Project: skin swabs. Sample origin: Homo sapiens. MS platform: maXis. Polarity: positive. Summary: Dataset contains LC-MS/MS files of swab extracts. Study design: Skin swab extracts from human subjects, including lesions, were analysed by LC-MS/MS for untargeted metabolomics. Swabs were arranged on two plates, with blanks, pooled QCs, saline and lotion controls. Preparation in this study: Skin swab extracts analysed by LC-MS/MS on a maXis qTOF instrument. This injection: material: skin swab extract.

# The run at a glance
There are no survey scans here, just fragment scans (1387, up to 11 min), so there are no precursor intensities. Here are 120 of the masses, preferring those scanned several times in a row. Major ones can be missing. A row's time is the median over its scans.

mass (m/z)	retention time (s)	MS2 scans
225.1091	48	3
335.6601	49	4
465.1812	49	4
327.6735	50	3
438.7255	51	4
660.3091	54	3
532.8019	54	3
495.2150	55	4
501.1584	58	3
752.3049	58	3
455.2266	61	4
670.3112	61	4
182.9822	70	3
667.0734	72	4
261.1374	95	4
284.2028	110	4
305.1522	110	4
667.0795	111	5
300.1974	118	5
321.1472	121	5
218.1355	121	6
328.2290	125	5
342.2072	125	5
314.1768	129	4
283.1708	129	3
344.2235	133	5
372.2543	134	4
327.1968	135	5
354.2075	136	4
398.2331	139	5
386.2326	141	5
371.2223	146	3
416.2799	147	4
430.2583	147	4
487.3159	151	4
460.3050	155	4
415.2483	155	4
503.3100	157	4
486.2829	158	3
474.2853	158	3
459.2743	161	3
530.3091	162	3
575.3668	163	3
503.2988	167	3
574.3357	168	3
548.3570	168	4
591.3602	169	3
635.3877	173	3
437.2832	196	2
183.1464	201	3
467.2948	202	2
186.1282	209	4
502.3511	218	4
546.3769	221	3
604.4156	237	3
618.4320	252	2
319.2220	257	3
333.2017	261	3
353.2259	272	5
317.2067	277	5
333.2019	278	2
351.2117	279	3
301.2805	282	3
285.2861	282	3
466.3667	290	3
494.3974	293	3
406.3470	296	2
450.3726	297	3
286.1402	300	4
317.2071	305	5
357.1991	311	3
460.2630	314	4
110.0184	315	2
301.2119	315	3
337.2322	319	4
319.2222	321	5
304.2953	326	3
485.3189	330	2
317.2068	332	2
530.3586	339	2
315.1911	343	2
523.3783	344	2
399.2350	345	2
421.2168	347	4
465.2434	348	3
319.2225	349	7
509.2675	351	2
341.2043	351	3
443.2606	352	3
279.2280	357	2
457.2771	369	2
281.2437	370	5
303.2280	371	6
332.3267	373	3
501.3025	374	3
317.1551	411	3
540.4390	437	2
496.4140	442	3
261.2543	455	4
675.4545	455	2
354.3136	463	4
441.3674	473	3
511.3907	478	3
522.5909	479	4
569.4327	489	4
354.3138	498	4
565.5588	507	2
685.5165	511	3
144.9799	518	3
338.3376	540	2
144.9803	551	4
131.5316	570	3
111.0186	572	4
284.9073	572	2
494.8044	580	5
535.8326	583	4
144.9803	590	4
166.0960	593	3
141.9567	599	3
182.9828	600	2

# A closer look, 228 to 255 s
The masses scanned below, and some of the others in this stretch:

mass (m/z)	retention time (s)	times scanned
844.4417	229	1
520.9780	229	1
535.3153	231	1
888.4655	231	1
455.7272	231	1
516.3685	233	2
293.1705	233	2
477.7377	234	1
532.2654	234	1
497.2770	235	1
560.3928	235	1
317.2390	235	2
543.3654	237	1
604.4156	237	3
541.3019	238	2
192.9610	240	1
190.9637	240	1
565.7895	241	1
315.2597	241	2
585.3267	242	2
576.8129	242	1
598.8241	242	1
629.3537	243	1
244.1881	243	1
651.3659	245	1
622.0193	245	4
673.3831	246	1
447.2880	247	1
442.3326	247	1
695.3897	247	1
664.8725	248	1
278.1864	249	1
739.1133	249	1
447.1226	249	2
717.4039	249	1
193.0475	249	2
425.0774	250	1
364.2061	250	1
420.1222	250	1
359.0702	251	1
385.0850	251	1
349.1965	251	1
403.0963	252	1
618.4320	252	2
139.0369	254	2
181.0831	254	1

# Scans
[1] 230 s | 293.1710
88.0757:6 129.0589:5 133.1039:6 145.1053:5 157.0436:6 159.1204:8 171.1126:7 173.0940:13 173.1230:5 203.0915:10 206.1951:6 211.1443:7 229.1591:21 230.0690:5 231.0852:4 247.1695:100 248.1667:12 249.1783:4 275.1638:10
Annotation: Best ion formula, uncertain: C17H25O4+. This scan alone may not settle the call. Estimated probability 0.88.
Peak assignments:
173.0940 = C12H13O+ (loss of C5H12O3)
229.1591 = C16H21O+ (loss of CH2O2 + H2O)
247.1695 = C16H23O2+ (loss of CH2O2)
275.1638 = C17H23O3+ (loss of H2O)

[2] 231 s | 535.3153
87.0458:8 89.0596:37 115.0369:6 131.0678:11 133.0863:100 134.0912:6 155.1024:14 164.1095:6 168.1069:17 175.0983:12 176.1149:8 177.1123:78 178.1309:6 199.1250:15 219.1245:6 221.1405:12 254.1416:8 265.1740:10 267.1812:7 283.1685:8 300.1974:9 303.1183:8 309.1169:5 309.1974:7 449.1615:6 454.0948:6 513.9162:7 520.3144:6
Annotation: Small ions: 89.0596 C4H9O2+, 87.0458 C4H7O2+. Commonly read as 89.0596 (polyethylene glycol unit), though other structures fit.

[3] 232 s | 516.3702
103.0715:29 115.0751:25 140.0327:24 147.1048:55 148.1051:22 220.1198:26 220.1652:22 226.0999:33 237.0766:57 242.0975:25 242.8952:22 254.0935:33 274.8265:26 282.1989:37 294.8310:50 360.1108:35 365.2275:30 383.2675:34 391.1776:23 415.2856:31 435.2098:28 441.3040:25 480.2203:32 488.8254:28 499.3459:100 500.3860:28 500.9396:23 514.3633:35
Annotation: Formula candidates: C31H50NO5+ 0.42. Mass differences fit NH3 to 499.3459.

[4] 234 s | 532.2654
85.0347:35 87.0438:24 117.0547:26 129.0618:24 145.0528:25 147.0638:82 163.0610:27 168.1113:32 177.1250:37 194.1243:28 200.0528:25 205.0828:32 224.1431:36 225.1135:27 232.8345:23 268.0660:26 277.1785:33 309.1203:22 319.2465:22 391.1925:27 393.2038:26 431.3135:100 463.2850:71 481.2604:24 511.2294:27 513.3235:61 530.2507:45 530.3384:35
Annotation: Small ions: 87.0438 C4H7O2+.

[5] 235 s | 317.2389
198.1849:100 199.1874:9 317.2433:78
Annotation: Likely 2-[2-(decanoylamino)ethyl-(2-hydroxyethyl)amino]acetic acid, CCCCCCCCCC(=O)NCCN(CCO)CC(=O)O (C16H32N2O4, [M+H]+). Estimated probability 0.77. Class: Carboxylic acids and derivatives.
Peak assignments:
198.1849 = C12H24NO+ (piece *CCNC(=O)CCCCCCCCC)
317.2433 = C16H33N2O4+ precursor
Ranked candidates for C16H32N2O4 [M+H]+:
2-[2-(decanoylamino)ethyl-(2-hydroxyethyl)amino]acetic acid, CCCCCCCCCC(=O)NCCN(CCO)CC(=O)O: 0.77
something else: 0.23

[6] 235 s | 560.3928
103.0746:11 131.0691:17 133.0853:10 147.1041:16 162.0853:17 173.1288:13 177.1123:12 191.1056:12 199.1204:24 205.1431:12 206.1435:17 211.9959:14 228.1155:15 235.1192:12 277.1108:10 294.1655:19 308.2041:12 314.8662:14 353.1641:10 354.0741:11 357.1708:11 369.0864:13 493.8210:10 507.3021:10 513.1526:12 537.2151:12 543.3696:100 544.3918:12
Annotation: Formula candidates: C28H54N3O8+ 0.14. Mass differences fit NH3 to 543.3696.

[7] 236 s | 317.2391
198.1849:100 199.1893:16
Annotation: Likely 2-[2-(decanoylamino)ethyl-(2-hydroxyethyl)amino]acetic acid, CCCCCCCCCC(=O)NCCN(CCO)CC(=O)O (C16H32N2O4, [M+H]+). Estimated probability 0.76.
Peak assignments:
198.1849 = C12H24NO+ (piece *CCNC(=O)CCCCCCCCC)
Ranked candidates for C16H32N2O4 [M+H]+:
2-[2-(decanoylamino)ethyl-(2-hydroxyethyl)amino]acetic acid, CCCCCCCCCC(=O)NCCN(CCO)CC(=O)O: 0.76
something else: 0.24

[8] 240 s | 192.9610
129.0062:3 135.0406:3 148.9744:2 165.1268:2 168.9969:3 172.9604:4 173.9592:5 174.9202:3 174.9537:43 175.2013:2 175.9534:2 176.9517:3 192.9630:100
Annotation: Best ion formula, uncertain: C7H5Cl2O2+. The selected precursor is its M+2 isotope peak.

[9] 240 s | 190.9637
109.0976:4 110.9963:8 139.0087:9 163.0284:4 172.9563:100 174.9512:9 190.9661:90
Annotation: Reads as inorganic or metal-containing ion. Estimated probability 0.80.

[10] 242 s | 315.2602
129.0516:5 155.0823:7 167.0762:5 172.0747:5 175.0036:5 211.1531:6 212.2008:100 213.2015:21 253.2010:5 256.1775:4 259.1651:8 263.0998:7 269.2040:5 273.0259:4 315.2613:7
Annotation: Composition C17H35N2O3+; not identified further. This scan alone may not settle the call. Estimated probability 0.96.
Peak assignments:
155.0823 = C7H11N2O2+
212.2008 = C13H26NO+ (loss of C4H9NO2)
315.2613 = C17H35N2O3+ precursor
Ranked candidates for C17H34N2O3 [M+H]+:
2-[3-(decanoylamino)propyl-dimethylazaniumyl]acetate, CCCCCCCCCC(=O)NCCC[N+](C)(C)CC(=O)[O-]: 0.47
something else: 0.53

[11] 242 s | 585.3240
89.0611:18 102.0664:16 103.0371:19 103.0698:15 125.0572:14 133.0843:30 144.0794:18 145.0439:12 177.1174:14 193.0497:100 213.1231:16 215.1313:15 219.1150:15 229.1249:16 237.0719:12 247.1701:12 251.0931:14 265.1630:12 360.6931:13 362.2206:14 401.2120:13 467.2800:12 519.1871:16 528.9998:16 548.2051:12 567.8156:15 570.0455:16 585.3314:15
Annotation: Small ions: 103.0371 C4H7O3+, 89.0611 C4H9O2+. Commonly read as 89.0611 (polyethylene glycol unit), though other structures fit.

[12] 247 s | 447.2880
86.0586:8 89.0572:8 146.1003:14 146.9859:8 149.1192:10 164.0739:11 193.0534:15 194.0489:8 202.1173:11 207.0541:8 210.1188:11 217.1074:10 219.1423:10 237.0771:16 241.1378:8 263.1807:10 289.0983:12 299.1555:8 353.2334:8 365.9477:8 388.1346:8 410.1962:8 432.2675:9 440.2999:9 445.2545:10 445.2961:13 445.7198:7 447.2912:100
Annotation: Small ions: 86.0586 C4H8NO+.

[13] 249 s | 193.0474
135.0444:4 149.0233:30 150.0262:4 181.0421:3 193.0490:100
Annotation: Composition C10H9O4+; not identified further. This scan alone may not settle the call. Estimated probability 0.90.
Peak assignments:
135.0444 = C8H7O2+ (loss of C2H2O2)
149.0233 = C8H5O3+ (loss of C2H4O)
193.0490 = C10H9O4+ precursor

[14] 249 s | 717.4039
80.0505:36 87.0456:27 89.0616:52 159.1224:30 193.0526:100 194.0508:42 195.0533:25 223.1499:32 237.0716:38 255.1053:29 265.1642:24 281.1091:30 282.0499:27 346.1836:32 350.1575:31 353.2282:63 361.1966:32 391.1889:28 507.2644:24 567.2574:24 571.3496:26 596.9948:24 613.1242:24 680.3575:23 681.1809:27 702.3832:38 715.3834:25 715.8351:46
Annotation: Mass differences fit C6H10O4 to 571.3496. Small ions: 87.0456 C4H7O2+, 80.0505 C5H6N+.

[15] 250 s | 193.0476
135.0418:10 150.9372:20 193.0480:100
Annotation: Composition C10H9O4+; not identified further. This scan alone may not settle the call.

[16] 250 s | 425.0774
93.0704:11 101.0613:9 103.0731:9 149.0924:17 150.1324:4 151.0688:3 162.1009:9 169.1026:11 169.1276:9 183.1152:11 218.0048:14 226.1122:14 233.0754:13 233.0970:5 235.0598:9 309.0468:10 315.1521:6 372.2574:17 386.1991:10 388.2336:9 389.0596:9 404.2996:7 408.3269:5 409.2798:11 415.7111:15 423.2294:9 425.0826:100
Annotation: Mass differences fit 2 H2O to 389.0596. Small ions: 101.0613 C5H9O2+, 93.0704 C7H9+.

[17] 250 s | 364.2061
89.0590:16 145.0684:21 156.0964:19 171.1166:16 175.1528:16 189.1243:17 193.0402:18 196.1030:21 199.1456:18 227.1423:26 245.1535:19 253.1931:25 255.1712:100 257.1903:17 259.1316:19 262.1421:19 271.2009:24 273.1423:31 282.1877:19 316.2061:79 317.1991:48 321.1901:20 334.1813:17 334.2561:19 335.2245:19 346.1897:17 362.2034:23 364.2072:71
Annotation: Mass differences fit C3H9NO2 to 273.1423. Small ions: 89.0590 C4H9O2+. Commonly read as 89.0590 (polyethylene glycol unit), though other structures fit.

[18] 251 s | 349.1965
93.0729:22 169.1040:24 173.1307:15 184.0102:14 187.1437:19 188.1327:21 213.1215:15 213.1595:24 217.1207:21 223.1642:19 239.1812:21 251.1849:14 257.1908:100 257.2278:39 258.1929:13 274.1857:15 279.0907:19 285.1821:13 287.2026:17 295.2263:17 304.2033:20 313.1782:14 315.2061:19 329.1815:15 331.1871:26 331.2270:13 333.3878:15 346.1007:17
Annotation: Composition C20H29O5+; not identified further. This scan alone may not settle the call.

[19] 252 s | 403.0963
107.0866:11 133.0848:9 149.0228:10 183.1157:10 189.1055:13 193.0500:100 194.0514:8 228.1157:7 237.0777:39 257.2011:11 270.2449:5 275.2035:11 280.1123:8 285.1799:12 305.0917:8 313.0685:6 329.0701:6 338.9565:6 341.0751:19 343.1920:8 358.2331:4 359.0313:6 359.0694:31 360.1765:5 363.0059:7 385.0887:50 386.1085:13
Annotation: Formula candidates: C19H19N2O6S+ 0.24. Mass differences fit H2O to 385.0887. Small ions: 107.0866 C8H11+.

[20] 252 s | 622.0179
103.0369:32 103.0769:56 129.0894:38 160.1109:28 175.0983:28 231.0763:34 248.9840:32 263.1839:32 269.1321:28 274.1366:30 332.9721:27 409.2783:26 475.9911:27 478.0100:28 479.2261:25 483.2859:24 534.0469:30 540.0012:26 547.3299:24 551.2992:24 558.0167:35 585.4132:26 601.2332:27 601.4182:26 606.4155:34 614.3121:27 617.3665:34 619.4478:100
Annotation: Small ions: 103.0769 C5H11O2+, 103.0369 C4H7O3+.

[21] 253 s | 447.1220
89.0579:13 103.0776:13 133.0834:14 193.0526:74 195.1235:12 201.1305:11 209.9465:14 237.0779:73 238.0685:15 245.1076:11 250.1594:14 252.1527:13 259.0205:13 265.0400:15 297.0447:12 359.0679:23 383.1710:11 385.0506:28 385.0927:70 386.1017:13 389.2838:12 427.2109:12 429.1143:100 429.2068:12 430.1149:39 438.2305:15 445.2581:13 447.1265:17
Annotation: Mass differences fit H2O to 429.1143. Small ions: 89.0579 C4H9O2+.

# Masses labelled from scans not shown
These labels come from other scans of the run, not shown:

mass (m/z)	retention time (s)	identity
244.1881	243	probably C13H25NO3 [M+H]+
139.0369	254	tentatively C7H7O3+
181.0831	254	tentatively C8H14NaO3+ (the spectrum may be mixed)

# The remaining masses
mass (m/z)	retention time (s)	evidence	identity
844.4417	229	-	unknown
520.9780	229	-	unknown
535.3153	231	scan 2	unknown
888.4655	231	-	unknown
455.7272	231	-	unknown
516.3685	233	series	likely a PEG-type polymer or detergent, one of a series 44.026 Da apart in neutral mass
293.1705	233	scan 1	tentatively C17H25O4+
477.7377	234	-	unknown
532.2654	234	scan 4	unknown
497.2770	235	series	likely a PEG-type polymer or detergent, one of a series 44.026 Da apart in neutral mass
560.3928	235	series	likely a PEG-type polymer or detergent, one of a series 44.026 Da apart in neutral mass
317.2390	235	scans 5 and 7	likely 2-[2-(decanoylamino)ethyl-(2-hydroxyethyl)amino]acetic acid, C16H32N2O4 [M+H]+, usually a lab contaminant
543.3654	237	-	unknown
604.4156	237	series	likely a PEG-type polymer or detergent, one of a series 44.026 Da apart in neutral mass
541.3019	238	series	likely a PEG-type polymer or detergent, one of a series 44.026 Da apart in neutral mass
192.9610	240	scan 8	perhaps an isotope peak of C7H5Cl2O2+
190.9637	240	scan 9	probably an inorganic or metal-containing ion
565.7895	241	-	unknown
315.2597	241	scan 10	probably C17H35N2O3+
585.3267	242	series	likely a PEG-type polymer or detergent, one of a series 44.026 Da apart in neutral mass
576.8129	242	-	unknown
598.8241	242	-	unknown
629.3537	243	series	likely a PEG-type polymer or detergent, one of a series 44.026 Da apart in neutral mass
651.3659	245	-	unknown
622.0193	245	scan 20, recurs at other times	unknown (perhaps background, or a peak's tail)
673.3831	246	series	likely a PEG-type polymer or detergent, one of a series 44.026 Da apart in neutral mass
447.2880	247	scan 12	unknown
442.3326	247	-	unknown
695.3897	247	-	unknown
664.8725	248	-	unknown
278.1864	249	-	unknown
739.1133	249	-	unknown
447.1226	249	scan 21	unknown
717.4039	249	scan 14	unknown
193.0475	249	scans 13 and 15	probably C10H9O4+
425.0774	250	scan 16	unknown
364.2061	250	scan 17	unknown
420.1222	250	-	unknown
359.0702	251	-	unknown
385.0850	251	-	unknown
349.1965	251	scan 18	probably C20H29O5+
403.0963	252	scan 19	unknown
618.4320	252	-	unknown